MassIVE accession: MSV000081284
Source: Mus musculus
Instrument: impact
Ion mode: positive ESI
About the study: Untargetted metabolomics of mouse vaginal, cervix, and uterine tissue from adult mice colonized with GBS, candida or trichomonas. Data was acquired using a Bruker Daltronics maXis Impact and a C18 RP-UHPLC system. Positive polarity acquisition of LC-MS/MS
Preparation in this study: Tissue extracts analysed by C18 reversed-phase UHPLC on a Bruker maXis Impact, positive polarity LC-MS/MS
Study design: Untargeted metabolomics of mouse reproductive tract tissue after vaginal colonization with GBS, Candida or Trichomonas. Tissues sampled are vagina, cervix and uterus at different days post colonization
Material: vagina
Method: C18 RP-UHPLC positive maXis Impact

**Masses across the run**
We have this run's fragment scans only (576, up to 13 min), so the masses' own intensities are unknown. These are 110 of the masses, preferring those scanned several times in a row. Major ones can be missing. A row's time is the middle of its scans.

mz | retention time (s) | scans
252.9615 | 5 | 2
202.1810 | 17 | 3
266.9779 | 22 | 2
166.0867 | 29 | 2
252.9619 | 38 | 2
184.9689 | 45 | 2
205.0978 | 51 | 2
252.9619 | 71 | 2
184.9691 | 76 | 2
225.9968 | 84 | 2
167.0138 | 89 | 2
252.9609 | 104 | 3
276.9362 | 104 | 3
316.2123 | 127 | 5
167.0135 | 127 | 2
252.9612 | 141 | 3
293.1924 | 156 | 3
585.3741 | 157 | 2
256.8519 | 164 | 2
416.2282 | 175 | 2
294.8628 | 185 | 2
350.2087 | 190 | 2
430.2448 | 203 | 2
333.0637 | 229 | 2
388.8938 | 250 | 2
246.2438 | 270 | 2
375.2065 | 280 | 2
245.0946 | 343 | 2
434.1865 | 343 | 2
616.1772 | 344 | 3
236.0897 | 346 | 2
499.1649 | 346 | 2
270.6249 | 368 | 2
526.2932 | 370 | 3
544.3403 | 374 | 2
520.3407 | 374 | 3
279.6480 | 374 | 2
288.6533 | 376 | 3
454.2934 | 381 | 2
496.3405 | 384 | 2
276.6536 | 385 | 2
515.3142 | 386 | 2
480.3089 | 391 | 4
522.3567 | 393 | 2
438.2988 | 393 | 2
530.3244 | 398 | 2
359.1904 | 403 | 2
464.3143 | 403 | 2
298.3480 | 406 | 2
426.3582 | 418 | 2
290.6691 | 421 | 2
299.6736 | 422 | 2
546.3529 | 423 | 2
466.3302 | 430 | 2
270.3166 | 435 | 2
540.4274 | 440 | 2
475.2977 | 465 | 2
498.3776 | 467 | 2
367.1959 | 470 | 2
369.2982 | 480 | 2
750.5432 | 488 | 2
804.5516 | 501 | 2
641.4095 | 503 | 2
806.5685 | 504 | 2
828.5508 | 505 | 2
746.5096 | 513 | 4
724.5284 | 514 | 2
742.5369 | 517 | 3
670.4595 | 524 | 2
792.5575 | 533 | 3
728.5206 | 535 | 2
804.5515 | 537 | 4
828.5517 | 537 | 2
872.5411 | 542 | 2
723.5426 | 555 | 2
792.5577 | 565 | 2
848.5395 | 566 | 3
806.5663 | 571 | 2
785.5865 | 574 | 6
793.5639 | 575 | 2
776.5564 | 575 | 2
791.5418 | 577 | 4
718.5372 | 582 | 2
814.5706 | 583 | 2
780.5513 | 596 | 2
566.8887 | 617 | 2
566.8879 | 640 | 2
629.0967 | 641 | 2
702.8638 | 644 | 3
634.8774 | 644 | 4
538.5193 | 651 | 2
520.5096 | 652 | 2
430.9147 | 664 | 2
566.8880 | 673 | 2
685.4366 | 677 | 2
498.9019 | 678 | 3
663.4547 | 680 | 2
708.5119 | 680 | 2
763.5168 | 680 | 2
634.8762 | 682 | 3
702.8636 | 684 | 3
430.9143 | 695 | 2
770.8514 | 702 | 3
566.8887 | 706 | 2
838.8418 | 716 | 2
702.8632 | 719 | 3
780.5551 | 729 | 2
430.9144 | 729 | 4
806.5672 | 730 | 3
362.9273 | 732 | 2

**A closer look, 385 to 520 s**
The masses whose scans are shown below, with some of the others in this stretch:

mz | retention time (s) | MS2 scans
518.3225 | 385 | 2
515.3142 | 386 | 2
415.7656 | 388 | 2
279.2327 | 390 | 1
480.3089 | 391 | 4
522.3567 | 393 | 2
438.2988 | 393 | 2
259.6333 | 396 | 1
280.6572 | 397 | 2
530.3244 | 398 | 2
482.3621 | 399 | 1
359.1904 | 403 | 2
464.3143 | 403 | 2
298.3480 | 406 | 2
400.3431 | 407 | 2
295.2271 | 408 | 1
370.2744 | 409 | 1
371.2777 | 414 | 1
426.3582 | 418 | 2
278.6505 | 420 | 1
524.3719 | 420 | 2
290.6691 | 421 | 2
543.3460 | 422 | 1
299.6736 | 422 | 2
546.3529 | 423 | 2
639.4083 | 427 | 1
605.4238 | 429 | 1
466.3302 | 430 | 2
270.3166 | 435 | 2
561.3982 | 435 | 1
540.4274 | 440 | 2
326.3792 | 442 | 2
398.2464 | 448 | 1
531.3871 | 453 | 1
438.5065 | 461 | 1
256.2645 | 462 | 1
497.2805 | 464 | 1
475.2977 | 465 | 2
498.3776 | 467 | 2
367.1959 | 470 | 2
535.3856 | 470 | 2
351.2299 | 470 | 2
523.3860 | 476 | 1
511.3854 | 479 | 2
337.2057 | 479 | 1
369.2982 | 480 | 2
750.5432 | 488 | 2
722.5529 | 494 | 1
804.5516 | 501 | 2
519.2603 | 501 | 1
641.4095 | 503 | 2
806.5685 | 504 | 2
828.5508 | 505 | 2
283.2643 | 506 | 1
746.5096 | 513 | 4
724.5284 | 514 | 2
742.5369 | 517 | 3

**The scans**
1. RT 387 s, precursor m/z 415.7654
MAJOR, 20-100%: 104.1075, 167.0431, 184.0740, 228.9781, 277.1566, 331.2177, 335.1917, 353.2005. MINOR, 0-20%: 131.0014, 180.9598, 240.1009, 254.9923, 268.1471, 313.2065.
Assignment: Small ions: 104.1075 C5H14NO+. Commonly read as 104.1075 (choline), though other structures fit.

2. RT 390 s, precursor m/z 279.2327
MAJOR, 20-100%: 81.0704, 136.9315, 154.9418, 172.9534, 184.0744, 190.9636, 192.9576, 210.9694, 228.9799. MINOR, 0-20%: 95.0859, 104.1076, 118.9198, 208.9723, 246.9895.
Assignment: Likely inorganic or metal-containing ion. (p = 0.80)

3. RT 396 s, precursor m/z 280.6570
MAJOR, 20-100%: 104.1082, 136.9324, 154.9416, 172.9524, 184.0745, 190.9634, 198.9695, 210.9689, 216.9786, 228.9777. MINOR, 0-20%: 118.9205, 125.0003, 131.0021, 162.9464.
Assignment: Likely inorganic or metal-containing ion. A better scan would help confirm this. (p = 0.52)

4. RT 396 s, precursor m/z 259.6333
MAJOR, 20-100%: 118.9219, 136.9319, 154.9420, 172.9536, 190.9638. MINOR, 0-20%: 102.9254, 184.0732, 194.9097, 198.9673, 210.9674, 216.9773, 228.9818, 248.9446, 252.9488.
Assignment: Likely inorganic or metal-containing ion. (p = 0.80)

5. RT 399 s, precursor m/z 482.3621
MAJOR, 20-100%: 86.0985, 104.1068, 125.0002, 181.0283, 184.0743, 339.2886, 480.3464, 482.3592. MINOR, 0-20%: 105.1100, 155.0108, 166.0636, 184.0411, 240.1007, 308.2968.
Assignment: Likely the lipid LPC O-16:0 (C24H52NO6P, [M+H]+). (p = 0.75).
Peak assignments:
  482.3592 C24H53NO6P+ (precursor)
  240.1007 C8H19NO5P+
  184.0743 C5H15NO4P+
  166.0636 C5H13NO3P+
  155.0108 C3H8O5P+
  125.0002 C2H6O4P+
  104.1068 C5H14NO+

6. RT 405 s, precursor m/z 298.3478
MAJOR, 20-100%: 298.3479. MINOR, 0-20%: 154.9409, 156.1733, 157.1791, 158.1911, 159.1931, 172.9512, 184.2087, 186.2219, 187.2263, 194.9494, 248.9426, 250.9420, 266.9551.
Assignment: Ion formula C20H44N+; adduct and structure open. (p = 0.96). Likely class: Organonitrogen compounds. A better scan would help confirm this.
Peak assignments:
  298.3479 C20H44N+ (precursor)
  186.2219 C12H28N+ (loss of C8H16)
  158.1911 C10H24N+ (loss of C10H20)

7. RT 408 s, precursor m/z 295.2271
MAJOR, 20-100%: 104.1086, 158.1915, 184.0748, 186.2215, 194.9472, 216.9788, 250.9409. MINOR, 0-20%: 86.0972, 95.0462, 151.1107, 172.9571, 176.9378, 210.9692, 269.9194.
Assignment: Small ions: 158.1915 C10H24N+, 86.0972 C5H12N+.

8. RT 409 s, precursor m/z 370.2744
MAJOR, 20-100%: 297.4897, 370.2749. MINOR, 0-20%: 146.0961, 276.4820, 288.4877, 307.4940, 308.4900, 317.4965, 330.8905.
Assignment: Best ion formula, uncertain: C24H36NO2+. A better scan would help confirm this.

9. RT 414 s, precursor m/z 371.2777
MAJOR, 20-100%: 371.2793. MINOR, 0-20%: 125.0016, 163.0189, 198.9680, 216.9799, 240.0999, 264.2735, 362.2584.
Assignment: Best ion formula, uncertain: C24H36NO2+. What was isolated is the M+1 isotope of that ion.

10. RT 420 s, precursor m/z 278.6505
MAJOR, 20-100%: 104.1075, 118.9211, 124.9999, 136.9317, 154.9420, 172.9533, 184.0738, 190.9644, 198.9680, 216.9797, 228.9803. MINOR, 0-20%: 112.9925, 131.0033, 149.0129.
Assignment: Likely inorganic or metal-containing ion. A better scan would help confirm this. (p = 0.78)

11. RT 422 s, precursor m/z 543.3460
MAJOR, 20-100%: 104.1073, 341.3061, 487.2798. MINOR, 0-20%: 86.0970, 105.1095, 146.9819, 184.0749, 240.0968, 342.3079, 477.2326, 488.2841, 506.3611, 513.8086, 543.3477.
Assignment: Small ions: 104.1073 C5H14NO+, 86.0970 C5H12N+. Commonly read as 104.1073 (choline), though other structures fit.

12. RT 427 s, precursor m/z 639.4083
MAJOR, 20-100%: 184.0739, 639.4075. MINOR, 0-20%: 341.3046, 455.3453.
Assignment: A weak lead: PC 23:1;O2, C31H60NO10P, [M+H]+. What was isolated is the M+1 isotope of that ion. (p = 0.64)

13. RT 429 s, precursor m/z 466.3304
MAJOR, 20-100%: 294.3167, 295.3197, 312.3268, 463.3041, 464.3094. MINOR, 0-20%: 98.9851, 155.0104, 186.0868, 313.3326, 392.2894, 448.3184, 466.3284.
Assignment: Ion formula C23H49NO6P+; adduct and structure open. A better scan would help confirm this.

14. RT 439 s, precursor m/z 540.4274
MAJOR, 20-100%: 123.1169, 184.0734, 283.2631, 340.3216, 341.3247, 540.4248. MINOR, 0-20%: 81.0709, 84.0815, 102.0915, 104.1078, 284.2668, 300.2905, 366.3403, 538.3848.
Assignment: Small ions: 123.1169 C9H15+, 102.0915 C5H12NO+.

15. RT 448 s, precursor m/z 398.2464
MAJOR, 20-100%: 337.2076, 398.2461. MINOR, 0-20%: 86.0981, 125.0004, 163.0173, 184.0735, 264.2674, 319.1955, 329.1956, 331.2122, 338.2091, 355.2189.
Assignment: Ion formula C26H33NNaO+; adduct and structure open. This ion alone may not settle the call.

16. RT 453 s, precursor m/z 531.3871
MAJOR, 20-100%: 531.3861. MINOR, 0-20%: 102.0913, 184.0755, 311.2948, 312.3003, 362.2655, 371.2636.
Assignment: C27H56NaO8+; most likely C27H56O8 as [M+Na]+. No structure assigned. (p = 0.71). Likely class: Organooxygen compounds. This ion alone may not settle the call.
Peak assignments:
  531.3861 C27H56NaO8+ (precursor)
  311.2948 C20H39O2+

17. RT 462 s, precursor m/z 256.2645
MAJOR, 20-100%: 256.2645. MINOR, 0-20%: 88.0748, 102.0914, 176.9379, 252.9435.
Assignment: C16H34NO+; most likely C16H33NO as [M+H]+. No structure assigned.

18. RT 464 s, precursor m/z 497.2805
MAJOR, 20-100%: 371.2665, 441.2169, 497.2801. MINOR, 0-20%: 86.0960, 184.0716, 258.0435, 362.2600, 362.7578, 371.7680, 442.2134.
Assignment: Tentatively Cc1c(C)c(S(=O)(=O)NC(N)=NCCCC(N)C(=O)OC(C)(C)C)c(C)c2c1OC(C)(C)CC2 (C24H40N4O5S, [M+H]+). A better scan would help confirm this. (p = 0.53).
Peak assignments:
  497.2801 C24H41N4O5S+ (precursor)
  441.2169 C20H33N4O5S+ (loss of C4H8)
  371.2665 C18H35N4O4+ (loss of C6H6OS)
  258.0435 C10H12NO5S+
  184.0716 C7H10N3O3+
  86.0960 C5H12N+
Chance of each structure for C24H40N4O5S [M+H]+:
  Cc1c(C)c(S(=O)(=O)NC(N)=NCCCC(N)C(=O)OC(C)(C)C)c(C)c2c1OC(C)(C)CC2: 0.53
  not listed: 0.47

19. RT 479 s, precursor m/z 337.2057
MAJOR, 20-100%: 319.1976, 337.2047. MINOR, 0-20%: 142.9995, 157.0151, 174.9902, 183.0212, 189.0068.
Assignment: Best ion formula, uncertain: C19H30ClN2O+. A better scan would help confirm this.

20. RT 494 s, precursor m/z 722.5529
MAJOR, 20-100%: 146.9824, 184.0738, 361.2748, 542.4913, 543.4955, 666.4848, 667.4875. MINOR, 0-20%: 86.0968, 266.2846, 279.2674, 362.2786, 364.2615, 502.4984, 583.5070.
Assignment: Neutral losses: C6H12O6 to 542.4913. Small ions: 86.0968 C5H12N+.

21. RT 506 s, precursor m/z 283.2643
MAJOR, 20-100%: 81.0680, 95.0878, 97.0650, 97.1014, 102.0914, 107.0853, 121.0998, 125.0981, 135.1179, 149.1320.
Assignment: C18H35O2+; most likely C18H34O2 as [M+H]+. No structure assigned.

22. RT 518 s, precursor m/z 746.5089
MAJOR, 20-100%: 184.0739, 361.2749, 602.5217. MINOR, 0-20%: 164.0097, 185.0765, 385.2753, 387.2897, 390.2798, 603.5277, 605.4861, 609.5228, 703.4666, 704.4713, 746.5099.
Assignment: Best ion formula, uncertain: C41H74NNaO7P+. (p = 0.59).
Peak assignments:
  746.5099 C41H74NNaO7P+ (precursor)
  703.4666 C39H69NaO7P+ (loss of C2H5N)
  609.5228 C39H70NaO3+ (loss of C2H4NO4P)
  385.2753 C25H37O3+
  361.2749 C23H37O3+
  164.0097 C2H8NNaO4P+

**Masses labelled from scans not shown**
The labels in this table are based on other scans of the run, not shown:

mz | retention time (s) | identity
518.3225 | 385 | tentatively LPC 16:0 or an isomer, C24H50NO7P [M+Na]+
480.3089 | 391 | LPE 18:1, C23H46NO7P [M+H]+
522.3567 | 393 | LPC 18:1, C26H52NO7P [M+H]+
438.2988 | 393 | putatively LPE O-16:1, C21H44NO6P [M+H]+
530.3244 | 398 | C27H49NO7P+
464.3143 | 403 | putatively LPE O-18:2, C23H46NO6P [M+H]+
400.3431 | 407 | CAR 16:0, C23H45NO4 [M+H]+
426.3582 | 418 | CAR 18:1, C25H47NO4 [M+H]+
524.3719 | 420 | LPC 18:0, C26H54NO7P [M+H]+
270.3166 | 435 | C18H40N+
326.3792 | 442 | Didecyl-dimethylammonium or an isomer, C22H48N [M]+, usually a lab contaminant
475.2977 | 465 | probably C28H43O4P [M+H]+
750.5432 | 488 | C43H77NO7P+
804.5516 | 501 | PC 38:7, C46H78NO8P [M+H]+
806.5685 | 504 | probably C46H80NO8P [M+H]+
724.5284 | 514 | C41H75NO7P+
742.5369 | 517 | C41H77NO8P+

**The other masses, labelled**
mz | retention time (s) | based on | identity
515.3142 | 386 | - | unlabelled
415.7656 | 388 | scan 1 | unlabelled
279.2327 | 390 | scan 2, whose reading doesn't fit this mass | unlabelled
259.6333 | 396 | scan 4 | probably an inorganic or metal-containing ion
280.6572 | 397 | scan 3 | probably an inorganic or metal-containing ion
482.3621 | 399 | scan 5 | likely LPC O-16:0, C24H52NO6P [M+H]+
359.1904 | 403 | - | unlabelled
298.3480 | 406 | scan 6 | probably C20H44N+
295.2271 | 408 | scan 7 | unlabelled
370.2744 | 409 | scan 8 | tentatively C24H36NO2+
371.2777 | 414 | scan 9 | perhaps an isotope peak of C24H36NO2+
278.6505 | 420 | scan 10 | probably an inorganic or metal-containing ion
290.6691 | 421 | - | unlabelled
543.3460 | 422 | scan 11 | unlabelled
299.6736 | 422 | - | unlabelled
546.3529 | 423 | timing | probably [M+Na]+ of the molecule that gives 524.3719 (LPC 18:0)
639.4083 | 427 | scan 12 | perhaps an isotope peak of C31H61NO10P+
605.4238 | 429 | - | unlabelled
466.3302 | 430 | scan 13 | probably C23H49NO6P+
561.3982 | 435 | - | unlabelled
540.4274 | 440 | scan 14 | unlabelled
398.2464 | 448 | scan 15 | probably C26H33NNaO+
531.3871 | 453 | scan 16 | probably C27H56O8 [M+Na]+
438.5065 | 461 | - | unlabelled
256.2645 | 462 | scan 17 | probably C16H33NO [M+H]+
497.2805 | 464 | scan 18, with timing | tentatively Cc1c(C)c(S(=O)(=O)NC(N)=NCCCC(N)C(=O)OC(C)(C)C)c(C)c2c1OC(C)(C)CC2, C24H40N4O5S [M+H]+, though it may just be [M+Na]+ of the molecule that gives 475.2977 (C28H43O4P)
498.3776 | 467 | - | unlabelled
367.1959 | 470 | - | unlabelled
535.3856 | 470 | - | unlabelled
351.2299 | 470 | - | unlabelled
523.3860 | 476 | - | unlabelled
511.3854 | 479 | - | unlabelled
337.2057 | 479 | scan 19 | tentatively C19H30ClN2O+
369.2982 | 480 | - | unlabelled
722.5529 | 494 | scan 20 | unlabelled
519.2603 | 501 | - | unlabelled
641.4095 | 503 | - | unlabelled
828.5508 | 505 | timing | probably [M+Na]+ of the molecule that gives 806.5685 (C46H80NO8P)
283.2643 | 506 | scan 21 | probably C18H34O2 [M+H]+
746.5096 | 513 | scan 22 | tentatively C41H74NNaO7P+

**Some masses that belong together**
- At 420 s, 2 masses probably come from one molecule, LPC 18:0 (C26H54NO7P): 524.3719 [M+H]+ and 546.3529 [M+Na]+.
- At 504 s, 2 masses probably come from one molecule, C46H80NO8P: 806.5685 [M+H]+ and 828.5508 [M+Na]+.